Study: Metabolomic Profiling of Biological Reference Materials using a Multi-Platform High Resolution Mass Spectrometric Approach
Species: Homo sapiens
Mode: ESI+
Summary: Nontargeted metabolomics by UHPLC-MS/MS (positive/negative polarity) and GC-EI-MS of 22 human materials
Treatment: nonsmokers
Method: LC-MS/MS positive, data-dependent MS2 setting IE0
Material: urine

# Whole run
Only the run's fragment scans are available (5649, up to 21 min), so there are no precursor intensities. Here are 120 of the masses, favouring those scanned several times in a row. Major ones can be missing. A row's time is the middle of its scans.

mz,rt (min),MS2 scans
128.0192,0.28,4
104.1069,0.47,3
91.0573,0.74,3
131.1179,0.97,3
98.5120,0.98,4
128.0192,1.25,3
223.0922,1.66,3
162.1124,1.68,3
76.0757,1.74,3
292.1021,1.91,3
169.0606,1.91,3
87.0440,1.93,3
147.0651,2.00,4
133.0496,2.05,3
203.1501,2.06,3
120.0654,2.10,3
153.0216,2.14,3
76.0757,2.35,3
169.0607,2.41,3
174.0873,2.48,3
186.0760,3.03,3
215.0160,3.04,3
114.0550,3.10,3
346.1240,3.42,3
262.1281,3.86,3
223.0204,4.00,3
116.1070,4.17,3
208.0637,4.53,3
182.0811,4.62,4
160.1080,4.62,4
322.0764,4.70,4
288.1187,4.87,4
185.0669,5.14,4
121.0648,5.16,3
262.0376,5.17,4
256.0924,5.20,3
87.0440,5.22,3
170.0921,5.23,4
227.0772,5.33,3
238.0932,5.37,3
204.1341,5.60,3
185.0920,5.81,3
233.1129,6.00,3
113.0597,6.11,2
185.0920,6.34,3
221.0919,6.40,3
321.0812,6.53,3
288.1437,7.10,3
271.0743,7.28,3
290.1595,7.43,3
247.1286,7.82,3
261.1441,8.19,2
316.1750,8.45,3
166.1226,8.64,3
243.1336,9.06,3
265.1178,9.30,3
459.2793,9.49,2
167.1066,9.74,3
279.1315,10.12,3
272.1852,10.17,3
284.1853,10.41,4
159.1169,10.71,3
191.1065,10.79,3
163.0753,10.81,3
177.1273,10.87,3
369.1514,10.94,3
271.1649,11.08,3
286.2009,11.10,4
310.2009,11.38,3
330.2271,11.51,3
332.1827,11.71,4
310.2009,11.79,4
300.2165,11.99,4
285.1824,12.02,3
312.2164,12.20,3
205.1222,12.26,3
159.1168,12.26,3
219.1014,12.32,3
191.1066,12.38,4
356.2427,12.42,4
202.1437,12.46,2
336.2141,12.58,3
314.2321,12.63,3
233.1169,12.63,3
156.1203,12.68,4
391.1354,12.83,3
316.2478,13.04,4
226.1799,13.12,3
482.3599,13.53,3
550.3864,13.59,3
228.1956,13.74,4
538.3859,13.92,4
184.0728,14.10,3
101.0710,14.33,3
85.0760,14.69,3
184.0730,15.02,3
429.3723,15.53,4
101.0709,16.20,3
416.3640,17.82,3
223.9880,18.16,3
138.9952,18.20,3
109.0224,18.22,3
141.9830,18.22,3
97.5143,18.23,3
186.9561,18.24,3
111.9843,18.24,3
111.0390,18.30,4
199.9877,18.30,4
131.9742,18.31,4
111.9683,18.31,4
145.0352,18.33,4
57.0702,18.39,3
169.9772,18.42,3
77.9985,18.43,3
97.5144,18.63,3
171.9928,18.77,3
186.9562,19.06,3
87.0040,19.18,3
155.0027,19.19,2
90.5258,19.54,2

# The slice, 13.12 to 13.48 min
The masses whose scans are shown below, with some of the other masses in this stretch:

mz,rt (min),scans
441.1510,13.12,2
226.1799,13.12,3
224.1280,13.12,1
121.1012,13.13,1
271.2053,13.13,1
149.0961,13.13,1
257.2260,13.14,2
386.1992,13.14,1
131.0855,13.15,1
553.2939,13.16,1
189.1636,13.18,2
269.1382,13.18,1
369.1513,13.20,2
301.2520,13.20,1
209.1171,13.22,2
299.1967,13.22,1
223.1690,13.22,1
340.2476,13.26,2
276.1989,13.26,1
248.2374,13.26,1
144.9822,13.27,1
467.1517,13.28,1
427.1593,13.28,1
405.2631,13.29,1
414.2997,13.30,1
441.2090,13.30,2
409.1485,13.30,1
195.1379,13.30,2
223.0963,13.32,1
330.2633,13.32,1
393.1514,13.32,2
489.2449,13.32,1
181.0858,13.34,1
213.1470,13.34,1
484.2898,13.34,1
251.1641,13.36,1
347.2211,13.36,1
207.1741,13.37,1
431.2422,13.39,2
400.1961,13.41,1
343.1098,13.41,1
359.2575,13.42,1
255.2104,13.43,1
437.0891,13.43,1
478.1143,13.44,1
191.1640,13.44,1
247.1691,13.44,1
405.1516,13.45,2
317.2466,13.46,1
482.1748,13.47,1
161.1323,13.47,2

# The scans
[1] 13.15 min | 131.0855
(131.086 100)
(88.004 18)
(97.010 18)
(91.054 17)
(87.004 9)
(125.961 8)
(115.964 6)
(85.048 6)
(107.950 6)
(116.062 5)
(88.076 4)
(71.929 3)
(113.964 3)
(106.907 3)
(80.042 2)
Ion formula probably C10H11+. Possibly formed in the source.

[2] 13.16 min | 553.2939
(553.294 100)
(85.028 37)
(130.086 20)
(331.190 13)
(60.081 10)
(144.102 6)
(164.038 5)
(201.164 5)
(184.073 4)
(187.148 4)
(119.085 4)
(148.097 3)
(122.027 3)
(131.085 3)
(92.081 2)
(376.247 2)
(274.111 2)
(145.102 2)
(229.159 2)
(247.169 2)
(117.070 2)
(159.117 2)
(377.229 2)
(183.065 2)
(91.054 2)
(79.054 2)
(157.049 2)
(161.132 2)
Formula candidates: C28H45N2O7S+ 0.55. Assuming C28H45N2O7S+: assigned product ions: 376.247 C22H34NO4+, 331.190 C20H27O4+, 274.111 C12H20NO4S+, 247.169 C16H23O2+, 229.159 C16H21O+, 201.164 C15H21+, 187.148 C14H19+, 183.065 C9H11O4+, 164.038 C5H10NO3S+, 161.132 C12H17+, 159.117 C12H15+, 157.049 C7H9O4+, 148.097 C6H14NO3+, 145.102 C11H13+, 144.102 C7H14NO2+, 131.085 C10H11+, 130.086 C6H12NO2+, 122.027 C3H8NO2S+, 119.085 C9H11+, 117.070 C9H9+, 91.054 C7H7+, 85.028 C4H5O2+, 79.054 C6H7+, 60.081 C3H10N+.

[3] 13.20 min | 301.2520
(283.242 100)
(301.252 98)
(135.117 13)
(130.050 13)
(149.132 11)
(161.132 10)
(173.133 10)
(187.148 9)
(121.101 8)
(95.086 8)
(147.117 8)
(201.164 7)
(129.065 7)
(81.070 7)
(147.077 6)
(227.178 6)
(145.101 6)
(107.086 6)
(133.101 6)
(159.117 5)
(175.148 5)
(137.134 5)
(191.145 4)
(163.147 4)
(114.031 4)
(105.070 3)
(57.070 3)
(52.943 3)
The ion is C21H33O+. Class: Steroids and steroid derivatives.
Peak formulas, by exact mass: 81.070 C6H9+ | 95.086 C7H11+ | 107.086 C8H11+ (loss of C13H22O) | 121.101 C9H13+ (loss of C12H20O) | 133.101 C10H13+ (loss of C11H20O) | 135.117 C10H15+ (loss of C11H18O) | 145.101 C11H13+ (loss of C10H20O) | 147.117 C11H15+ (loss of C10H18O) | 149.132 C11H17+ (loss of C10H16O) | 159.117 C12H15+ (loss of C9H18O) | 161.132 C12H17+ (loss of C9H16O) | 173.133 C13H17+ (loss of C8H16O) | 175.148 C13H19+ (loss of C8H14O) | 187.148 C14H19+ (loss of C7H14O) | 201.164 C15H21+ (loss of C6H12O) | 227.178 C17H23+ (loss of C4H10O) | 283.242 C21H31+ (loss of H2O) | 301.252 C21H33O+ precursor

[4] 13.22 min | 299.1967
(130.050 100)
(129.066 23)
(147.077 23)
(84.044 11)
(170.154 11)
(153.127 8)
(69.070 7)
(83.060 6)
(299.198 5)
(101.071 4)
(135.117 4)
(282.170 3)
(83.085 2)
The ion is C15H27N2O4+. Class: Carboxylic acids and derivatives.
Peak formulas, by exact mass: 69.070 C5H9+ | 83.060 C4H7N2+ | 84.044 C4H6NO+ | 101.071 C4H9N2O+ (loss of C11H18O3) | 129.066 C5H9N2O2+ (loss of C10H18O2) | 130.050 C5H8NO3+ (loss of C10H19NO) | 147.077 C5H11N2O3+ (loss of C10H16O) | 153.127 C10H17O+ (loss of C5H10N2O3) | 170.154 C10H20NO+ (loss of C5H7NO3) | 299.198 C15H27N2O4+ precursor

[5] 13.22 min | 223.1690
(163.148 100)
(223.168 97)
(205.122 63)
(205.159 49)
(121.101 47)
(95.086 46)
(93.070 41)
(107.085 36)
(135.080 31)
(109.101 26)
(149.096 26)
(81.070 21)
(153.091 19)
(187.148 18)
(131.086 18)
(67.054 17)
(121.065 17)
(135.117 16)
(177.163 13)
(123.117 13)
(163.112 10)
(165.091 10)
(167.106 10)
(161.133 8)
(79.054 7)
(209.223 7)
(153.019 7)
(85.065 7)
Ion C14H23O2+, likely [M+H]+ of C14H22O2; structure open.
Peak formulas, by exact mass: 67.054 C5H7+ (loss of C9H16O2) | 79.054 C6H7+ (loss of C8H16O2) | 81.070 C6H9+ (loss of C8H14O2) | 85.065 C5H9O+ (loss of C9H14O) | 93.070 C7H9+ (loss of C7H14O2) | 95.086 C7H11+ (loss of C7H12O2) | 107.085 C8H11+ (loss of C6H12O2) | 109.101 C8H13+ (loss of C6H10O2) | 121.065 C8H9O+ (loss of C6H14O) | 121.101 C9H13+ (loss of C5H10O2) | 123.117 C9H15+ (loss of C5H8O2) | 135.080 C9H11O+ (loss of C5H12O) | 135.117 C10H15+ (loss of C4H8O2) | 149.096 C10H13O+ (loss of C4H10O) | 153.091 C9H13O2+ (loss of C5H10) | 161.133 C12H17+ (loss of C2H6O2) | 163.112 C11H15O+ (loss of C3H8O) | 163.148 C12H19+ (loss of C2H4O2) | 165.091 C10H13O2+ (loss of C4H10) | 167.106 C10H15O2+ (loss of C4H8) | 177.163 C13H21+ (loss of CH2O2) | 187.148 C14H19+ (loss of 2 H2O) | 205.159 C14H21O+ (loss of H2O) | 223.168 C14H23O2+ precursor

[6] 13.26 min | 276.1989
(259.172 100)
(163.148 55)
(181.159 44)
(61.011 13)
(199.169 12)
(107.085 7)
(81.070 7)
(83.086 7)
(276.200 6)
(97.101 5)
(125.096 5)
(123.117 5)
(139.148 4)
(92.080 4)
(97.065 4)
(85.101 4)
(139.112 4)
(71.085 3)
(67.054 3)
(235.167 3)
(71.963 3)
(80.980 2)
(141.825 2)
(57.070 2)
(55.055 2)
C14H30NO2S+ fits the precursor's mass; [M+H]+ of C14H29NO2S. Structure not assigned.
Peak formulas, by exact mass: 61.011 C2H5S+ | 81.070 C6H9+ | 83.086 C6H11+ (loss of C8H19NO2S) | 97.101 C7H13+ (loss of C7H17NO2S) | 107.085 C8H11+ | 123.117 C9H15+ | 125.096 C8H13O+ | 139.148 C10H19+ (loss of C4H11NO2S) | 163.148 C12H19+ | 181.159 C12H21O+ | 199.169 C12H23O2+ (loss of C2H7NS) | 259.172 C14H27O2S+ (loss of NH3) | 276.200 C14H30NO2S+ precursor

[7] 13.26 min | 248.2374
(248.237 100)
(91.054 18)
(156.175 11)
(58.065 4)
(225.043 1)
Likely Benzyl-dimethyl-octylammonium, CCCCCCCC[N+](C)(C)Cc1ccccc1 (C17H30N, [M]+). Class: Benzene and substituted derivatives.
Peak formulas, by exact mass: 58.065 C3H8N+ dimethyliminium | 91.054 C7H7+ benzyl/tropylium | 156.175 C10H22N+ (loss of C7H8) | 248.237 C17H30N+ precursor
Possible structures for C17H30N [M]+ (probability): Benzyl-dimethyl-octylammonium, CCCCCCCC[N+](C)(C)Cc1ccccc1: 77% | something else: 23%

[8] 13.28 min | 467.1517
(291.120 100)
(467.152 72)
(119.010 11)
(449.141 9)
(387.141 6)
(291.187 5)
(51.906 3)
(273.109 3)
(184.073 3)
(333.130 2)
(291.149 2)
Ion C20H28NaO11+, likely [M+Na]+ of C20H28O11; structure open.
Peak formulas, by exact mass: 119.010 C5H4NaO2+ | 291.120 C14H20NaO5+ (loss of C6H8O6) | 387.141 C19H24NaO7+ (loss of CH4O4) | 449.141 C20H26NaO10+ (loss of H2O) | 467.152 C20H28NaO11+ precursor
Possible structures for C20H28O11 [M+Na]+ (probability): CC12CCC(C(=O)OC3OC(C(=O)O)C(O)C(O)C3O)C(CCC(=O)O)C1CCC2=O: 15% | something else: 85%

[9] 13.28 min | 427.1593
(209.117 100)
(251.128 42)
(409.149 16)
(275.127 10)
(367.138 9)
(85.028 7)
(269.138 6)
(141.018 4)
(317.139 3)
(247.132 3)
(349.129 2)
The ion is C20H27O10+.
Peak formulas, by exact mass: 85.028 C4H5O2+ | 141.018 C6H5O4+ | 209.117 C12H17O3+ | 251.128 C14H19O4+ (loss of C6H8O6) | 269.138 C14H21O5+ (loss of C6H6O5) | 275.127 C16H19O4+ (loss of C4H8O6) | 367.138 C18H23O8+ (loss of C2H4O2) | 409.149 C20H25O9+ (loss of H2O)

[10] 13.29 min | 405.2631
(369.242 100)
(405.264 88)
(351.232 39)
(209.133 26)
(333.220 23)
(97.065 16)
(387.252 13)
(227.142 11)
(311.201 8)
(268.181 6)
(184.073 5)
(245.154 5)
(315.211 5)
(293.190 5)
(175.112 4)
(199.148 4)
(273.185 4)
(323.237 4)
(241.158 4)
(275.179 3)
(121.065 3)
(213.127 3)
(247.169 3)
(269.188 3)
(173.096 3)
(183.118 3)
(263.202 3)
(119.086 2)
Tentatively 7alpha,12alpha-dihydroxy-3-oxochol-4-en-24-oate, CC(CCC(=O)O)C1CCC2C3C(O)CC4=CC(=O)CCC4(C)C3CC(O)C12C or a related isomer (C24H36O5, [M+H]+). Class: Steroids and steroid derivatives.
Peak formulas, by exact mass: 97.065 C6H9O+ | 175.112 C12H15O+ | 199.148 C15H19+ | 209.133 C16H17+ | 227.142 C16H19O+ (loss of C8H18O4) | 245.154 C16H21O2+ (loss of C8H16O3) | 273.185 C18H25O2+ (loss of C6H12O3) | 293.190 C21H25O+ | 311.201 C21H27O2+ | 315.211 C24H27+ | 333.220 C24H29O+ | 351.232 C24H31O2+ (loss of 3 H2O) | 369.242 C24H33O3+ (loss of 2 H2O) | 387.252 C24H35O4+ (loss of H2O) | 405.264 C24H37O5+ precursor
Possible structures for C24H36O5 [M+H]+ (probability): 7alpha,12alpha-dihydroxy-3-oxochol-4-en-24-oate, CC(CCC(=O)O)C1CCC2C3C(O)CC4=CC(=O)CCC4(C)C3CC(O)C12C: 36% | 3alpha,12alpha-Dihydroxy-6-oxo-5beta-chol-7-en-24-oic Acid, CC(CCC(=O)O)C1CCC2C3=CC(=O)C4CC(O)CCC4(C)C3CC(O)C21C: 12% | something else: 52%

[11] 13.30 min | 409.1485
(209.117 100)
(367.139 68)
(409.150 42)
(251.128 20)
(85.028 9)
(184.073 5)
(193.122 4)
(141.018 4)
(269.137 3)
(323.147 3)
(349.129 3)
The ion is C20H25O9+. Another ion of the same compound would help confirm this.
Peak formulas, by exact mass: 85.028 C4H5O2+ | 141.018 C6H5O4+ | 193.122 C12H17O2+ | 209.117 C12H17O3+ | 251.128 C14H19O4+ (loss of C6H6O5) | 367.139 C18H23O8+ (loss of C2H2O) | 409.150 C20H25O9+ precursor

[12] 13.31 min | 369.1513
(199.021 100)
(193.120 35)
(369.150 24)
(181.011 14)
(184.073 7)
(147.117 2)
Ion C16H26NaO8+, likely [M+Na]+ of C16H26O8; structure open.
Peak formulas, by exact mass: 181.011 C6H6NaO5+ (loss of C10H20O3) | 193.120 C10H18NaO2+ (loss of C6H8O6) | 199.021 C6H8NaO6+ (loss of C10H18O2) | 369.150 C16H26NaO8+ precursor

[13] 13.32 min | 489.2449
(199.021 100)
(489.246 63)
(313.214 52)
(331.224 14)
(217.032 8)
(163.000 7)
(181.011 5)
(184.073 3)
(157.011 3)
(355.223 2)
Likely Androsterone glucuronide, CC12CCC3C(CCC4CC(OC5OC(C(=O)O)C(O)C(O)C5O)CCC43C)C1CCC2=O or a close isomer (C25H38O8, [M+Na]+). Class: Steroids and steroid derivatives.
Peak formulas, by exact mass: 163.000 C6H4NaO4+ | 181.011 C6H6NaO5+ | 199.021 C6H8NaO6+ | 217.032 C6H10NaO7+ | 313.214 C19H30NaO2+ (loss of C6H8O6) | 331.224 C19H32NaO3+ (loss of C6H6O5) | 489.246 C25H38NaO8+ precursor

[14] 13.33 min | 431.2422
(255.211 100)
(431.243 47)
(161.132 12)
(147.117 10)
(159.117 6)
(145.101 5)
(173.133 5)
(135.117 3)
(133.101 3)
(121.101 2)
The ion is C25H35O6+. Class: Steroids and steroid derivatives.
Peak formulas, by exact mass: 145.101 C11H13+ | 147.117 C11H15+ | 159.117 C12H15+ | 161.132 C12H17+ | 173.133 C13H17+ | 255.211 C19H27+ (loss of C6H8O6) | 431.243 C25H35O6+ precursor

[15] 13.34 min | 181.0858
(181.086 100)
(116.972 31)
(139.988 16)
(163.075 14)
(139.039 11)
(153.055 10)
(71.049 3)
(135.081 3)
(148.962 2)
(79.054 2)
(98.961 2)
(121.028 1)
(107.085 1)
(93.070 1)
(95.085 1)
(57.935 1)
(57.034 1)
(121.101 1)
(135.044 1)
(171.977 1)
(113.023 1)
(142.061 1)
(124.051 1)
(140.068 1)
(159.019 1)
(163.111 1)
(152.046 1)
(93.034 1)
The ion is C10H13O3+.

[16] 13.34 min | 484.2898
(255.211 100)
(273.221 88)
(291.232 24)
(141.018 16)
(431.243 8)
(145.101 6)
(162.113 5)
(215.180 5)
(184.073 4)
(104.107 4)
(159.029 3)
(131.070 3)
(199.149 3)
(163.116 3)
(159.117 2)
Appears at about the same time as scan 13, and together they fit one molecule, C25H38O8, as [M+Na]+ there and [M+NH4]+ here. Likely Androsterone glucuronide, CC12CCC3C(CCC4CC(OC5OC(C(=O)O)C(O)C(O)C5O)CCC43C)C1CCC2=O or a close isomer (C25H38O8, [M+NH4]+). Class: Steroids and steroid derivatives.
Peak formulas, by exact mass: 141.018 C6H5O4+ | 145.101 C11H13+ | 162.113 C7H16NO3+ | 215.180 C16H23+ | 255.211 C19H27+ | 273.221 C19H29O+ | 291.232 C19H31O2+ (loss of C6H11NO6) | 431.243 C25H35O6+ (loss of 2 H2O + NH3)

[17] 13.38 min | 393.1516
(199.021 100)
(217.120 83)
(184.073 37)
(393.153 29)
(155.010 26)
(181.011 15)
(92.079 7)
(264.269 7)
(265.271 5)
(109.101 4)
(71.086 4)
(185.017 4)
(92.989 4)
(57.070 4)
Formula candidates: C18H26NaO8+ 0.73. Top candidate: [M+Na]+ of C18H26O8. Assuming C18H26NaO8+: peaks explained: 217.120 C12H18NaO2+, 199.021 C6H8NaO6+, 181.011 C6H6NaO5+, 109.101 C8H13+, 71.086 C5H11+. Neutral losses: C6H8O6 to 217.120.

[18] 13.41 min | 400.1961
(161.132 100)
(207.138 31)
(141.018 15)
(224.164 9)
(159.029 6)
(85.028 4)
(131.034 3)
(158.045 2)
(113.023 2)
Tentatively CC(C)Cc1ccc(C(C)C(=O)OC2OC(C(=O)O)C(O)C(O)C2O)cc1 or a related isomer (C19H26O8, [M+NH4]+). Class: Organooxygen compounds.
Peak formulas, by exact mass: 85.028 C4H5O2+ | 141.018 C6H5O4+ | 159.029 C6H7O5+ | 161.132 C12H17+ | 207.138 C13H19O2+ (loss of C6H11NO6) | 224.164 C13H22NO2+ (loss of C6H8O6)

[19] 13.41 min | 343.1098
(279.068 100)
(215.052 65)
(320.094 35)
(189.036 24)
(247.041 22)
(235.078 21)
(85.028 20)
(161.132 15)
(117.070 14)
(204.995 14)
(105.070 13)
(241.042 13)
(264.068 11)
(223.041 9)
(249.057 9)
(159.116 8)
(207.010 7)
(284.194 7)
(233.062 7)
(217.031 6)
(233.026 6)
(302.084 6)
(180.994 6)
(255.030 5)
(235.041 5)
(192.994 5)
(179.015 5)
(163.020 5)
Probably not a sample metabolite as such: iron adduct ion, FeC17H23N2O2+.

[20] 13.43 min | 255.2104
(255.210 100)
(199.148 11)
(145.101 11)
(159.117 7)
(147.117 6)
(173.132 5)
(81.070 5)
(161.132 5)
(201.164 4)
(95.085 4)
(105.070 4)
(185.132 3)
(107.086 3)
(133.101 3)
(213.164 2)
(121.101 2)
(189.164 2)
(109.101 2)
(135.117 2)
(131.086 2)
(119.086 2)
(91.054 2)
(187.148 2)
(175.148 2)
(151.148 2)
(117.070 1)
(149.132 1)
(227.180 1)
The ion is C19H27+. Class: Steroids and steroid derivatives.
Peak formulas, by exact mass: 81.070 C6H9+ (loss of C13H18) | 91.054 C7H7+ (loss of C12H20) | 95.085 C7H11+ (loss of C12H16) | 105.070 C8H9+ (loss of C11H18) | 107.086 C8H11+ (loss of C11H16) | 109.101 C8H13+ (loss of C11H14) | 117.070 C9H9+ (loss of C10H18) | 119.086 C9H11+ (loss of C10H16) | 121.101 C9H13+ (loss of C10H14) | 131.086 C10H11+ (loss of C9H16) | 133.101 C10H13+ (loss of C9H14) | 135.117 C10H15+ (loss of C9H12) | 145.101 C11H13+ (loss of C8H14) | 147.117 C11H15+ (loss of C8H12) | 149.132 C11H17+ (loss of C8H10) | 151.148 C11H19+ (loss of C8H8) | 159.117 C12H15+ (loss of C7H12) | 161.132 C12H17+ (loss of C7H10) | 173.132 C13H17+ (loss of C6H10) | 175.148 C13H19+ (loss of C6H8) | 185.132 C14H17+ (loss of C5H10) | 187.148 C14H19+ (loss of C5H8) | 189.164 C14H21+ (loss of C5H6) | 199.148 C15H19+ (loss of C4H8) | 201.164 C15H21+ (loss of C4H6) | 213.164 C16H21+ (loss of C3H6) | 227.180 C17H23+ (loss of C2H4) | 255.210 C19H27+ precursor

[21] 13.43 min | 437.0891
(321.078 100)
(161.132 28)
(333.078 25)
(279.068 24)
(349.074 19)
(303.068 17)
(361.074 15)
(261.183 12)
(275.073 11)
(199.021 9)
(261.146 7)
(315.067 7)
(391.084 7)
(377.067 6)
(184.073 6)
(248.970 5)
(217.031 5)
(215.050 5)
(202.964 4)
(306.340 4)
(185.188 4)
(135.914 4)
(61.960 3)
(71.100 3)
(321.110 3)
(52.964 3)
Formula candidates: C20H21O9S+ 0.46. Small ions: 161.132 C12H17+.

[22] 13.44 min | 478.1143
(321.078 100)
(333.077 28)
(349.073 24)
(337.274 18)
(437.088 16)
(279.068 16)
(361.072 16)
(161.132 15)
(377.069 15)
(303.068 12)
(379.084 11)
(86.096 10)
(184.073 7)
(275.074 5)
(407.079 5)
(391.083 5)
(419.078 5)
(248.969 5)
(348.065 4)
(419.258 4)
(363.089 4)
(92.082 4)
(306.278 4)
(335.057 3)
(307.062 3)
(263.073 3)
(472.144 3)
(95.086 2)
Probably not a sample metabolite as such: iron adduct ion, FeC15H34O11S+.

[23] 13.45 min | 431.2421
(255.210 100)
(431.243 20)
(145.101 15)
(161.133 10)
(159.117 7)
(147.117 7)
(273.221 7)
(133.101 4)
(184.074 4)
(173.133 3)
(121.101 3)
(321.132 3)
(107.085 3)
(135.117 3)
The ion is C25H35O6+. Class: Steroids and steroid derivatives.
Peak formulas, by exact mass: 145.101 C11H13+ | 147.117 C11H15+ | 159.117 C12H15+ | 161.133 C12H17+ | 255.210 C19H27+ (loss of C6H8O6) | 273.221 C19H29O+ (loss of C6H6O5) | 431.243 C25H35O6+ precursor

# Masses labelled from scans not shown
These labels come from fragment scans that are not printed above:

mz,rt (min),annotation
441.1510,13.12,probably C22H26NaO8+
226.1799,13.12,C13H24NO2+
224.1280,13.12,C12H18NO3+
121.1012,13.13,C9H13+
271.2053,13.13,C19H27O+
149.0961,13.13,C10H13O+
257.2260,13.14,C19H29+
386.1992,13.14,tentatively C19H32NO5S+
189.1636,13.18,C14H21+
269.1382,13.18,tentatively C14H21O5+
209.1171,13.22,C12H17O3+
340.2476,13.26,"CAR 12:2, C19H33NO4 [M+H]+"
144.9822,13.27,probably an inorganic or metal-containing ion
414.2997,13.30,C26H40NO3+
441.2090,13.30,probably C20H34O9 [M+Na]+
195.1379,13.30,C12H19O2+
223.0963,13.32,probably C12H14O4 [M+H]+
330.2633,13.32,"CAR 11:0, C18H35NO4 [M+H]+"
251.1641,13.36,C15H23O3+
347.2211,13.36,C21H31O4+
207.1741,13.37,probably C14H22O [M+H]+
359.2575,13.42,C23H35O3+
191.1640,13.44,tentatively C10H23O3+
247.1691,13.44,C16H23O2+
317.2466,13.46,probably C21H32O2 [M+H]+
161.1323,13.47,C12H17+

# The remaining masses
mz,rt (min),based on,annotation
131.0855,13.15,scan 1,tentatively C10H11+
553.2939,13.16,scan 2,unknown
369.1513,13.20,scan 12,probably C16H26O8 [M+Na]+
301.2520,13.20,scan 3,C21H33O+
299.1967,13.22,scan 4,C15H27N2O4+
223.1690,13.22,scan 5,probably C14H22O2 [M+H]+
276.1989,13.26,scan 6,probably C14H29NO2S [M+H]+
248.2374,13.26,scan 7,"likely Benzyl-dimethyl-octylammonium, C17H30N [M]+, usually a lab contaminant"
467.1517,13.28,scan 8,probably C20H28O11 [M+Na]+
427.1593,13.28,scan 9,C20H27O10+
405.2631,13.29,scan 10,"tentatively 7alpha,12alpha-dihydroxy-3-oxochol-4-en-24-oate or an isomer, C24H36O5 [M+H]+"
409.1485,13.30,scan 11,probably C20H25O9+
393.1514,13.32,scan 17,unknown
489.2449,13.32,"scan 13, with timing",probably [M+Na]+ of the molecule that gives 484.2898 (likely Androsterone glucuronide or an isomer)
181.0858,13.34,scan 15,probably C10H13O3+
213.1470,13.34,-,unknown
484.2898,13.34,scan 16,"likely Androsterone glucuronide or an isomer, C25H38O8 [M+NH4]+"
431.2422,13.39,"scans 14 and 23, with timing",probably [M+H-2H2O]+ of the molecule that gives 484.2898 (likely Androsterone glucuronide or an isomer)
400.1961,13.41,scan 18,"tentatively CC(C)Cc1ccc(C(C)C(=O)OC2OC(C(=O)O)C(O)C(O)C2O)cc1 or an isomer, C19H26O8 [M+NH4]+"
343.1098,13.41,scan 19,probably an iron adduct ion
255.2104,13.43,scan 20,C19H27+
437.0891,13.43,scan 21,unknown
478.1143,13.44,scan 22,probably an iron adduct ion
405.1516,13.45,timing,probably [M+Na]+ of the molecule that gives 400.1961 (C19H26O8)
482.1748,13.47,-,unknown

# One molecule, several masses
- At 13.34 min, 3 masses probably come from one molecule, likely Androsterone glucuronide or an isomer (C25H38O8): 484.2898 [M+NH4]+, 489.2449 [M+Na]+ and 431.2422 [M+H-2H2O]+.
- At 13.41 min, 2 masses probably come from one molecule, tentatively CC(C)Cc1ccc(C(C)C(=O)OC2OC(C(=O)O)C(O)C(O)C2O)cc1 or an isomer (C19H26O8): 400.1961 [M+NH4]+ and 405.1516 [M+Na]+.